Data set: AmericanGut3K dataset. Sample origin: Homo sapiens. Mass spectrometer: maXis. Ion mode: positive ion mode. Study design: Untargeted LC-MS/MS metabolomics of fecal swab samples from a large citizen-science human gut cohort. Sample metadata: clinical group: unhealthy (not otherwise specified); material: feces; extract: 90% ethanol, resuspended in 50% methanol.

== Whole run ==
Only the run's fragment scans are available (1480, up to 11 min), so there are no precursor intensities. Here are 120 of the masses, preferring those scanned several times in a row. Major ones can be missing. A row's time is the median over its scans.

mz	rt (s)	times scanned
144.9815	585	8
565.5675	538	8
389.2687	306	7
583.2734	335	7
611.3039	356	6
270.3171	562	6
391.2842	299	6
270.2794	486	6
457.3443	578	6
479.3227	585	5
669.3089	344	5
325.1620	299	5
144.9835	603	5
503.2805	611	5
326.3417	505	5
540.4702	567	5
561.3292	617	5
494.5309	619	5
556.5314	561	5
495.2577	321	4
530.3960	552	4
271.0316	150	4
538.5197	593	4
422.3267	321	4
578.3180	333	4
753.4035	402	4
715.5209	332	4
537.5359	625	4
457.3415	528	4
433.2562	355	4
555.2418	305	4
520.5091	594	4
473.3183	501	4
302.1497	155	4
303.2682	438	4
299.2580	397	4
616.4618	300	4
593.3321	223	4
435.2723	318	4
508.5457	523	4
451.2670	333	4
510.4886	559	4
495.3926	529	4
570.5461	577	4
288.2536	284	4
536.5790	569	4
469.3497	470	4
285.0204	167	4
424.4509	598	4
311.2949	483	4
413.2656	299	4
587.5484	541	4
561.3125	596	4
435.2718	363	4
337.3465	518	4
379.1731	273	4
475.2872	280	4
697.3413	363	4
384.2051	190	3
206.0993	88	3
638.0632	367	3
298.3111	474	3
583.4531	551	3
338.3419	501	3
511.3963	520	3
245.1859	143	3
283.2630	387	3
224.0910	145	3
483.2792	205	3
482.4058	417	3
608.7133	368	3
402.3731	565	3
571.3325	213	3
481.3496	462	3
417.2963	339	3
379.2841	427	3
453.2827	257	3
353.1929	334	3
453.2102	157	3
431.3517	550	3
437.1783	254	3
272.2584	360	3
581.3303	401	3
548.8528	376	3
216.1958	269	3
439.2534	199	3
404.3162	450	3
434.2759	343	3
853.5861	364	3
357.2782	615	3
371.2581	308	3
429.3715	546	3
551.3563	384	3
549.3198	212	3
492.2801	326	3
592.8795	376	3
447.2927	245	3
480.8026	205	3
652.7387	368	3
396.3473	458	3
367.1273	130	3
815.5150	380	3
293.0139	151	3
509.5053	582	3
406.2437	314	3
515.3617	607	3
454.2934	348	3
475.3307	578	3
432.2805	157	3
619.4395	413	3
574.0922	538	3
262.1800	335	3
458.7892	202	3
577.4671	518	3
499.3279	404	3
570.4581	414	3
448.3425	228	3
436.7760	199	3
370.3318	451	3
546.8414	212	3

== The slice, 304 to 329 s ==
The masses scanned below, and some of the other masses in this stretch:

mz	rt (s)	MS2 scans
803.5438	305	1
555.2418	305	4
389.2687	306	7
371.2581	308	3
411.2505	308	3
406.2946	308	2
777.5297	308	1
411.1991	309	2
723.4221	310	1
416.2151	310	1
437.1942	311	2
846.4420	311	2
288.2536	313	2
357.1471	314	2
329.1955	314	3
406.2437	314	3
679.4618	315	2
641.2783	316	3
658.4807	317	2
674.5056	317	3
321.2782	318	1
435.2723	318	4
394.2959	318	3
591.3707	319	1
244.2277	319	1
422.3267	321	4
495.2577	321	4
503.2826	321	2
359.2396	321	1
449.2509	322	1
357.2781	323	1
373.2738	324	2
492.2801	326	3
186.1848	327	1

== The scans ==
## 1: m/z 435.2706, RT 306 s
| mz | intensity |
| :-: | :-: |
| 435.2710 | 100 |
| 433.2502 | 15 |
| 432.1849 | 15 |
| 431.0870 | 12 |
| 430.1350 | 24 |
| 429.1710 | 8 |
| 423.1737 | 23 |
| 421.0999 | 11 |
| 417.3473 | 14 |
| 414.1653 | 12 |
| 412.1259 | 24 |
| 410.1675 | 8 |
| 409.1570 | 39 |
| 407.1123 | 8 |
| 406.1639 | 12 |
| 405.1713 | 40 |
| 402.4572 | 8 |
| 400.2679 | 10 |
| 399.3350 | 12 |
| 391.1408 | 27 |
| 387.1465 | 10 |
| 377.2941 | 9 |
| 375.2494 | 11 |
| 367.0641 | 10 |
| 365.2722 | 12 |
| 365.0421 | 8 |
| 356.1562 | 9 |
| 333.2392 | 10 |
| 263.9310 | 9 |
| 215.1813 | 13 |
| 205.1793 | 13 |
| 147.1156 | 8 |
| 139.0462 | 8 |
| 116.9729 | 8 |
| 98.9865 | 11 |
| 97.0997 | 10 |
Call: Ion formula probably C23H40NaO6+. The call may need more than this one scan. Some main peaks are unassigned, so the spectrum may be mixed.

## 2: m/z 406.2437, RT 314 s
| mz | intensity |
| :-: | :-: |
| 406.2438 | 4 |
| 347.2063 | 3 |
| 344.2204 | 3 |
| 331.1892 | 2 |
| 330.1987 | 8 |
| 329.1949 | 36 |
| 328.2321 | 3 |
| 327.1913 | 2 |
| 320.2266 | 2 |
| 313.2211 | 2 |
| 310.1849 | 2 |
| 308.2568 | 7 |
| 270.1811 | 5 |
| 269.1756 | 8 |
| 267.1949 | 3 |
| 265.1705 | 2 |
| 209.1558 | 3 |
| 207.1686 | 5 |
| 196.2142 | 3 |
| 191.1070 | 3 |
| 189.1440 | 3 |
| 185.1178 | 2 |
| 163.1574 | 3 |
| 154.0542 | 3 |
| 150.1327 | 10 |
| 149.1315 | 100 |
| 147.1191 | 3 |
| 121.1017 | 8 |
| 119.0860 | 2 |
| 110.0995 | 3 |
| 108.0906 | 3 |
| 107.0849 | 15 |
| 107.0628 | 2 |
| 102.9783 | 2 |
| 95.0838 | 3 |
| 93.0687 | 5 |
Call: C19H36NO8+; most likely C19H32O8 as [M+NH4]+. No structure assigned. Class: Carboxylic acids and derivatives.
Peak formulas, by exact mass:
406.2438 C19H36NO8+ (precursor)
329.1949 C17H29O6+ loss of C2H7NO2
269.1756 C15H25O4+
149.1315 C11H17+
121.1017 C9H13+
107.0849 C8H11+
93.0687 C7H9+

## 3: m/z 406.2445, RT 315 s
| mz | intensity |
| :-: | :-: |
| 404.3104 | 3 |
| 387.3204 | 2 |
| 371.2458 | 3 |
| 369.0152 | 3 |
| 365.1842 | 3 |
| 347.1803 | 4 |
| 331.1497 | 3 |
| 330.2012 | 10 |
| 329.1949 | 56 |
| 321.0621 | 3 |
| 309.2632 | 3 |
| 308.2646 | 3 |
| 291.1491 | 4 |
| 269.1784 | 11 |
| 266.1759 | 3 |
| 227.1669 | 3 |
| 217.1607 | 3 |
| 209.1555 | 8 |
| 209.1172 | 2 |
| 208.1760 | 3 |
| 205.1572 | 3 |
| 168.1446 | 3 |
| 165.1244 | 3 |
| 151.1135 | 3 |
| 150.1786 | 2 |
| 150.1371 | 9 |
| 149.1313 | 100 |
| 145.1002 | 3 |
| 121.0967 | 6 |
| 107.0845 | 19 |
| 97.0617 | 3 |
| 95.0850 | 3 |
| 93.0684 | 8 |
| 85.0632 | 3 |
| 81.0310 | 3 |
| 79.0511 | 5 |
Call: C19H36NO8+; most likely C19H32O8 as [M+NH4]+. No structure assigned. Class: Carboxylic acids and derivatives.
Peak formulas, by exact mass:
329.1949 C17H29O6+ loss of C2H7NO2
269.1784 C18H23NO+•
149.1313 C11H17+
107.0845 C8H11+

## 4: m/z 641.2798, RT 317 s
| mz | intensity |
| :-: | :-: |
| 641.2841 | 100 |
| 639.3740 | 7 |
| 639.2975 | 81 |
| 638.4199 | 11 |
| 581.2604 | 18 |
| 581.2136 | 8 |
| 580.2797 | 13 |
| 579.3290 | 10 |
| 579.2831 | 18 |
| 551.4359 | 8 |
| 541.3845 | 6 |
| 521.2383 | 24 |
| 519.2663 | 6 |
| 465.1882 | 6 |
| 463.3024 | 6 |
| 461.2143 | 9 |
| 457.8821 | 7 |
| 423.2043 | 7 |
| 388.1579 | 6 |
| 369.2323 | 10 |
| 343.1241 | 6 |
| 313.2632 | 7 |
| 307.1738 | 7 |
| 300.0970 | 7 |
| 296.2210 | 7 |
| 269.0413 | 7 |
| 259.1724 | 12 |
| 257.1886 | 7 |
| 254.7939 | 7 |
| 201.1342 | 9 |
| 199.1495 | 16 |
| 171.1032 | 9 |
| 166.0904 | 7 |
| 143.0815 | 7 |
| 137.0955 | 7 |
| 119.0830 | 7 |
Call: Neutral losses: C2H4O2 to 581.2604, C6H12O6 to 461.2143.

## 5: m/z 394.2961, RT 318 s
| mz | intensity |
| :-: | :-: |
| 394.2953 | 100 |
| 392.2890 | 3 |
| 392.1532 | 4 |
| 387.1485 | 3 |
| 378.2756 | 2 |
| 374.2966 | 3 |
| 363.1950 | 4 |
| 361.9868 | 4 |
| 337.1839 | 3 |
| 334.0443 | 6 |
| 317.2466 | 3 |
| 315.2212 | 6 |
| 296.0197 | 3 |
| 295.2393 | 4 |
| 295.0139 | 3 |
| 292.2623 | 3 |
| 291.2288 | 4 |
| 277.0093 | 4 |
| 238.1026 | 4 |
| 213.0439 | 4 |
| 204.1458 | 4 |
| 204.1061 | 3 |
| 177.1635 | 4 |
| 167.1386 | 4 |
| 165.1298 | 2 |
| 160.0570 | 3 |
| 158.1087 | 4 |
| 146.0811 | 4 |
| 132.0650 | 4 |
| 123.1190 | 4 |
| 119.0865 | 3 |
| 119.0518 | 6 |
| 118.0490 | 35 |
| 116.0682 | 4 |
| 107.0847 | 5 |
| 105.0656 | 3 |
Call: Ion formula probably C23H40NO4+. This scan alone may not settle the call.

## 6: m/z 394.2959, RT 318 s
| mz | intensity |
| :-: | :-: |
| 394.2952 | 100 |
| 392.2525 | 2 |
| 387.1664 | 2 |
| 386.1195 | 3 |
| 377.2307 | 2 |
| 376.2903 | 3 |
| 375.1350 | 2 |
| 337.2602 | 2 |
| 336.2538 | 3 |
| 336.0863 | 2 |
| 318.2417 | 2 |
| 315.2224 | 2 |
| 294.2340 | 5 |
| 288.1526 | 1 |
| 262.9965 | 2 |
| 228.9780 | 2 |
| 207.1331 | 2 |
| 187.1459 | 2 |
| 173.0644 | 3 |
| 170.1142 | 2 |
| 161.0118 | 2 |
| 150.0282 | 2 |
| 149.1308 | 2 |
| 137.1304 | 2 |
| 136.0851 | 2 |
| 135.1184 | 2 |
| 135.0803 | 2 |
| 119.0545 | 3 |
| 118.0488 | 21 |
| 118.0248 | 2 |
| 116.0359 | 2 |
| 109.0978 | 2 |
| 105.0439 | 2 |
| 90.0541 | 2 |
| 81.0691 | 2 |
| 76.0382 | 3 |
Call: Ion formula probably C23H40NO4+.
Peak formulas, by exact mass:
394.2952 C23H40NO4+ (precursor)
336.2538 C20H34NO3+ loss of C3H6O
318.2417 C20H32NO2+ loss of C3H8O2
294.2340 C22H30+•
135.0803 C9H11O+
118.0488 C4H8NO3+
90.0541 C3H8NO2+
81.0691 C6H9+
76.0382 C2H6NO2+

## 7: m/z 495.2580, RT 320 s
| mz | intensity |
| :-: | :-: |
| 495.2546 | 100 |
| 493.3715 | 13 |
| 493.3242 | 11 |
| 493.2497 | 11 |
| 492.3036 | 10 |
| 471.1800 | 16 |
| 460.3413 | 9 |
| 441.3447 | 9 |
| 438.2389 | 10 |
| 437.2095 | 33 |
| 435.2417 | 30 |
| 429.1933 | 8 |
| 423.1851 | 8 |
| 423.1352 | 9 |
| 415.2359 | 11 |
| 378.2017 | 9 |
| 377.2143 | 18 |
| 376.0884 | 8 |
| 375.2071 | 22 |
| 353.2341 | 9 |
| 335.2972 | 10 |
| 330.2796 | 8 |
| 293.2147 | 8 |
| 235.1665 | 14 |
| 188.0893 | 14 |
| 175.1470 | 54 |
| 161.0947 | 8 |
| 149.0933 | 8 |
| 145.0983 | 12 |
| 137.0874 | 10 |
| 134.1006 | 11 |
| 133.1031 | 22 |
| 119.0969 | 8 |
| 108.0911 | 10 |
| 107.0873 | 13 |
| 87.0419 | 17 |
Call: Ion formula probably C24H40NaO9+. This scan alone may not settle the call.

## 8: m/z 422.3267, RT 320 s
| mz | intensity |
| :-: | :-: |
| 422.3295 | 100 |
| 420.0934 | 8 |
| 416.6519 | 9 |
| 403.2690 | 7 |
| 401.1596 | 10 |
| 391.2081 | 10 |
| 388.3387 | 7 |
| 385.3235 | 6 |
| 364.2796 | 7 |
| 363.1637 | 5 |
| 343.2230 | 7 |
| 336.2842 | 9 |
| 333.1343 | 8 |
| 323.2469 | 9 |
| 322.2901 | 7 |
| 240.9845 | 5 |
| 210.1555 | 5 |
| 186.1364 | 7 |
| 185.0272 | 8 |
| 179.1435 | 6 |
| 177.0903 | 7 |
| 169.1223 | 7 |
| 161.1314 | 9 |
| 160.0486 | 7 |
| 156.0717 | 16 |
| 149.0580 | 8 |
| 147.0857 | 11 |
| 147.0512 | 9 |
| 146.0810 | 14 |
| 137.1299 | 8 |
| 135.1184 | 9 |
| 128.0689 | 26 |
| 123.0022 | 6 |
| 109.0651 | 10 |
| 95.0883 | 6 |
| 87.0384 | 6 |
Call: Neutral losses: H2S to 388.3387. By mass alone: 161.1314 C12H17+, 146.0810 C6H12NO3+, 109.0651 C7H9O+.

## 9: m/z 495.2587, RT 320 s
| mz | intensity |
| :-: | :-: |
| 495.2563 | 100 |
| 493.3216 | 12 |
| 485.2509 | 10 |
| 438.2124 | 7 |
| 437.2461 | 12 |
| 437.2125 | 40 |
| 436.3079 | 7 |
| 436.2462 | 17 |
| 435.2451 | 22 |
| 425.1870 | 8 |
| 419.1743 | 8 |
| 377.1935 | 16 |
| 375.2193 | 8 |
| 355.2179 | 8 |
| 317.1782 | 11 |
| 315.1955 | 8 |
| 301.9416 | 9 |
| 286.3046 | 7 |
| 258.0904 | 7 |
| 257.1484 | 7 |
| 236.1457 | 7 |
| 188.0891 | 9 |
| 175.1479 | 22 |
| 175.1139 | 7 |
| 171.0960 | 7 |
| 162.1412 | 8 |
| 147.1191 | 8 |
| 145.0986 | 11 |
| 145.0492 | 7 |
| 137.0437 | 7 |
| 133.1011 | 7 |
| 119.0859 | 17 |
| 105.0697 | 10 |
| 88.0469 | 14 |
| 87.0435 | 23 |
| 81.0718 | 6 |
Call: Ion formula probably C24H40NaO9+. This scan alone may not settle the call.

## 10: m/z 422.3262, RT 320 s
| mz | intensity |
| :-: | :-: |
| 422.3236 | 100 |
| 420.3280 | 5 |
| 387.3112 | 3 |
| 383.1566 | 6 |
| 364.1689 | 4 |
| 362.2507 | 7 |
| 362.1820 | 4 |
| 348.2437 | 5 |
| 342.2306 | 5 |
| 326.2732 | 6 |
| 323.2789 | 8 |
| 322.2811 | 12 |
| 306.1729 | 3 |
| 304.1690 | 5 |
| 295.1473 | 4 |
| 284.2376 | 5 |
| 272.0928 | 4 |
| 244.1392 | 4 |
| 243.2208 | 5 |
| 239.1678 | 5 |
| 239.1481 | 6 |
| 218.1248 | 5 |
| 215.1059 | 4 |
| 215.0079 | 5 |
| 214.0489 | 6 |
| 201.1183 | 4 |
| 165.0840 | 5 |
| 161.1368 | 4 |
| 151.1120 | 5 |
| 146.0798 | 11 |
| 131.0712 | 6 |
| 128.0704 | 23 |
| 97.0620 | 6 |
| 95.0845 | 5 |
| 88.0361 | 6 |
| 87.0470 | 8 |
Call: By mass alone: 151.1120 C10H15O+, 146.0798 C6H12NO3+, 95.0845 C7H11+.

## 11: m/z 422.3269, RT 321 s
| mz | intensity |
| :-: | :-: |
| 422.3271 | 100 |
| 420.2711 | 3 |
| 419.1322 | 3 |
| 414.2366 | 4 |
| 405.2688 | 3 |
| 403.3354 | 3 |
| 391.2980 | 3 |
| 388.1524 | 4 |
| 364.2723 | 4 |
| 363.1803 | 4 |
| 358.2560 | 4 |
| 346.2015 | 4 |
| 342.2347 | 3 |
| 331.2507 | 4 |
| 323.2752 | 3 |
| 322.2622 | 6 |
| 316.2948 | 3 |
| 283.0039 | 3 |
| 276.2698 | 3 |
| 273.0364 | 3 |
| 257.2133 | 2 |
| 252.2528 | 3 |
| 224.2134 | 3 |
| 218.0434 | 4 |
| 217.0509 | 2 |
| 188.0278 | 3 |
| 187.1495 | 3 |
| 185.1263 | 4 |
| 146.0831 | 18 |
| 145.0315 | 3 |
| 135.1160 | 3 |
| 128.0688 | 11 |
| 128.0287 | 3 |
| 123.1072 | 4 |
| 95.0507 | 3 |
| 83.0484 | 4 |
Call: Neutral losses: C6H10O4 to 276.2698. By mass alone: 135.1160 C10H15+.

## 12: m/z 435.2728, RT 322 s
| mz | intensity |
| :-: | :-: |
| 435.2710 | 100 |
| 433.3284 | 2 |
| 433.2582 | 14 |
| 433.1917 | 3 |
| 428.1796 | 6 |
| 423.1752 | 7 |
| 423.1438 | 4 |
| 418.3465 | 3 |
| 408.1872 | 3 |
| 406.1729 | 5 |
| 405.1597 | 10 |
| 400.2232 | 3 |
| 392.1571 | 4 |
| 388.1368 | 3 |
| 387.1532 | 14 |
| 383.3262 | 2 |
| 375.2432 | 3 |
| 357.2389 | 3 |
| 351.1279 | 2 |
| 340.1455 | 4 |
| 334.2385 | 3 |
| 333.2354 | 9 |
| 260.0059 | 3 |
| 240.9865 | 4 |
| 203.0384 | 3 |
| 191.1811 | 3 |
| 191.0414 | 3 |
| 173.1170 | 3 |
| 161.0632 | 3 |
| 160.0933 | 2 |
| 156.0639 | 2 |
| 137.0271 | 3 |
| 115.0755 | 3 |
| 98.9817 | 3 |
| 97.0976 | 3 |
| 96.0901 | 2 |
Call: By mass alone: 115.0755 C6H11O2+.

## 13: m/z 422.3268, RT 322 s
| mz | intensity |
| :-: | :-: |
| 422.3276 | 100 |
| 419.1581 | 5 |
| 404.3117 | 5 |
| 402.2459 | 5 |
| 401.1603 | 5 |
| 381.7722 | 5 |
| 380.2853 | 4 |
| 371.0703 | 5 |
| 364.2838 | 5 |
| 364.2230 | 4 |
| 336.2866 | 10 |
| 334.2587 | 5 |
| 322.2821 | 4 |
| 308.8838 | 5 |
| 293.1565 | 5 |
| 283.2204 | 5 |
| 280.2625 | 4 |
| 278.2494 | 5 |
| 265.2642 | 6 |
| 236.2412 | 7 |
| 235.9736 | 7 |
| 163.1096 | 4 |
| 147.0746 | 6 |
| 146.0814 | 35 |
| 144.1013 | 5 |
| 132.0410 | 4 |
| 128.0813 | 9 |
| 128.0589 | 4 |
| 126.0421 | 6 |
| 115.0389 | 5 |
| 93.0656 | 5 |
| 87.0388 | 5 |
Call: Ion formula probably C25H44NO4+.

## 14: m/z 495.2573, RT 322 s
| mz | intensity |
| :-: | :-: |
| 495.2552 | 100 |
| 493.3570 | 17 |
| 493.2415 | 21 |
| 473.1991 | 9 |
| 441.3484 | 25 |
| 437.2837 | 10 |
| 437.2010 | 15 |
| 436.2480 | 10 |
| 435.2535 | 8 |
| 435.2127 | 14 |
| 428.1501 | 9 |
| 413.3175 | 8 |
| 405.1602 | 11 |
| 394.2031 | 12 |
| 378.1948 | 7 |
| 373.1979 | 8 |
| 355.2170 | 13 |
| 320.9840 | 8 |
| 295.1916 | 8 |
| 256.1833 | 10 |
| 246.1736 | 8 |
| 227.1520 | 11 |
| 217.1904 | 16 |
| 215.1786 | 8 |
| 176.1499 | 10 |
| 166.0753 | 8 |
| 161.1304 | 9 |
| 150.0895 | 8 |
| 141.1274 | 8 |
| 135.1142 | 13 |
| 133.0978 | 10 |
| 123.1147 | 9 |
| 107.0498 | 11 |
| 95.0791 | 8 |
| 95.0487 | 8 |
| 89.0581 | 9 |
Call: Ion formula probably C24H40NaO9+. This scan alone may not settle the call.

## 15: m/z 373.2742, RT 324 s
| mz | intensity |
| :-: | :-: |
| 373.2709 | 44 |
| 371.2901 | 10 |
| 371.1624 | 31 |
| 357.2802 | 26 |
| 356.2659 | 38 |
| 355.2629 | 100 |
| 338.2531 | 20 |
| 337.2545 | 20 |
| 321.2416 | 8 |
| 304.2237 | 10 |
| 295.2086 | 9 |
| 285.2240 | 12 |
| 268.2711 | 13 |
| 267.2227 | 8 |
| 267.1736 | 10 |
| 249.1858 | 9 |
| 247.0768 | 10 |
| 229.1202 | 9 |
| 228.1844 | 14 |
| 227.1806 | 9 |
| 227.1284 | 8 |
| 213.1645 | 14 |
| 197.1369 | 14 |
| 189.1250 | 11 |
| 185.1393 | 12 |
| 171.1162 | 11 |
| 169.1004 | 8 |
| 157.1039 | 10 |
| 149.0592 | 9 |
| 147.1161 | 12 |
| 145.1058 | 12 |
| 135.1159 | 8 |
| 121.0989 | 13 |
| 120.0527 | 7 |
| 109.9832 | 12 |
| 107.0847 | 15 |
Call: Composition C24H37O3+; not identified further.

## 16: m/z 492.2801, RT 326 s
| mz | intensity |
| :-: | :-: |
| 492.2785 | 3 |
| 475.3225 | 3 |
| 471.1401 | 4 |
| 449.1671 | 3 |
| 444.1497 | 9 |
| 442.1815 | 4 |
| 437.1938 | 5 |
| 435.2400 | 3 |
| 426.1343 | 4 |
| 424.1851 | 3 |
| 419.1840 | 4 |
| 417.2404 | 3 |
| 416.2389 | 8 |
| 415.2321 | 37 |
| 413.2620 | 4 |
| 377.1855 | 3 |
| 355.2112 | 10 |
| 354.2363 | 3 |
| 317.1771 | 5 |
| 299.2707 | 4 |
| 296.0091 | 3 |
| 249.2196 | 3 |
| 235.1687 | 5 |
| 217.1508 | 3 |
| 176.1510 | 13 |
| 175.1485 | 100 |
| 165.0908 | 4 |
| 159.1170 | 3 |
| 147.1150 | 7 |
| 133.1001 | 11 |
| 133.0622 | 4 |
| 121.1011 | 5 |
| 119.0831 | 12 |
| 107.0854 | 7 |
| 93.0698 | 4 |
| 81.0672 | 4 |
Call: C23H42NO10+; most likely C23H38O10 as [M+NH4]+. No structure assigned. Class: Carboxylic acids and derivatives.
Ranked candidates for C23H38O10 [M+NH4]+:
(4,6,7,9-tetraacetyloxy-5-propyldecan-2-yl) acetate, CCCC(C(CC(C)OC(C)=O)OC(C)=O)C(OC(C)=O)C(CC(C)OC(C)=O)OC(C)=O (0.09)
CCCC(CC(CC(CC(CC(C)OC(C)=O)OC(C)=O)OC(C)=O)OC(C)=O)OC(C)=O (in silico) (0.05)
other (0.86)
Peak formulas, by exact mass:
492.2785 C23H42NO10+ (precursor)
415.2321 C21H35O8+ loss of C2H7NO2
355.2112 C19H31O6+
235.1687 C15H23O2+
175.1485 C13H19+
133.1001 C10H13+
121.1011 C9H13+
107.0854 C8H11+
93.0698 C7H9+

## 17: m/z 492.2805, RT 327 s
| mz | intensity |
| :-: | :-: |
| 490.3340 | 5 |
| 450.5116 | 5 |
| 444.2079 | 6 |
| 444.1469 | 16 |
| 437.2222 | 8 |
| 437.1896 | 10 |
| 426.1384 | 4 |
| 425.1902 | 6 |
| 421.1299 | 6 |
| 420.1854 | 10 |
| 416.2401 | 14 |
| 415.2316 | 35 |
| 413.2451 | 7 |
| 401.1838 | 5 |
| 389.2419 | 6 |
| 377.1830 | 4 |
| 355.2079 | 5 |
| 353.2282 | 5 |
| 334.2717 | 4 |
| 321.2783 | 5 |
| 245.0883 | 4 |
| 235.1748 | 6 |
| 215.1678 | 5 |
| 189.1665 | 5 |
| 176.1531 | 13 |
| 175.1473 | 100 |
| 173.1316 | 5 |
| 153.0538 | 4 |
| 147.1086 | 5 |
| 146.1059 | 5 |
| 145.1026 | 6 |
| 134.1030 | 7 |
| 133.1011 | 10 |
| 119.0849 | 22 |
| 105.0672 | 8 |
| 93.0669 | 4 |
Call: C23H42NO10+; most likely C23H38O10 as [M+NH4]+. No structure assigned. This scan alone may not settle the call.
Peak formulas, by exact mass:
420.1854 C18H30NO10+ loss of C5H12
416.2401 C21H36O8+•
415.2316 C21H35O8+ loss of C2H7NO2
321.2783 C21H37O2+
175.1473 C13H19+
173.1316 C13H17+
133.1011 C10H13+
119.0849 C9H11+

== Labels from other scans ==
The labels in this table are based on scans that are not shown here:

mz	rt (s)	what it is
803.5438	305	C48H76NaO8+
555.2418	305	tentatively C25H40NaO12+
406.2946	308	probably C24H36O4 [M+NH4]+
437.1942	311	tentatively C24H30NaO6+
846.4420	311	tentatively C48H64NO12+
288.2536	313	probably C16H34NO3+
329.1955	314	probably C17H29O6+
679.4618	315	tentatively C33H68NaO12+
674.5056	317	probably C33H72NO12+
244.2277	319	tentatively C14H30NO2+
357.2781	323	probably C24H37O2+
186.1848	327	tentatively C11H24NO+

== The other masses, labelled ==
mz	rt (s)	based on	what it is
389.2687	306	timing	probably [M+H]+ of the molecule that gives 406.2946 (C24H36O4)
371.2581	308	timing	probably [M+H-H2O]+ of the molecule that gives 406.2946 (C24H36O4)
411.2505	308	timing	probably [M+Na]+ of the molecule that gives 406.2946 (C24H36O4)
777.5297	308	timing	probably [2M+H]+ of the molecule that gives 406.2946 (C24H36O4)
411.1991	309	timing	probably [M+Na]+ of the molecule that gives 406.2437 (C19H32O8)
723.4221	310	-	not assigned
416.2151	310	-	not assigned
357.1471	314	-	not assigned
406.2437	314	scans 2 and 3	probably C19H32O8 [M+NH4]+
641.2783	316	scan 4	not assigned
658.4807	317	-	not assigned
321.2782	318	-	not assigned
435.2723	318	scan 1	tentatively C23H40NaO6+ (the spectrum may be mixed)
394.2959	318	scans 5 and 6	tentatively C23H40NO4+
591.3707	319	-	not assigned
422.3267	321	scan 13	tentatively C25H44NO4+
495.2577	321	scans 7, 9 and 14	tentatively C24H40NaO9+
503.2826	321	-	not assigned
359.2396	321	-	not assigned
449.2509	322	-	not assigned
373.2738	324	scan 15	probably C24H37O3+
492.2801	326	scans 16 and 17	probably C23H38O10 [M+NH4]+

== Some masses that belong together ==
- At 308 s, 5 masses probably come from one molecule, C24H36O4: 406.2946 [M+NH4]+, 389.2687 [M+H]+, 411.2505 [M+Na]+, 371.2581 [M+H-H2O]+ and 777.5297 [2M+H]+.
- At 314 s, 2 masses probably come from one molecule, C19H32O8: 406.2437 [M+NH4]+ and 411.1991 [M+Na]+.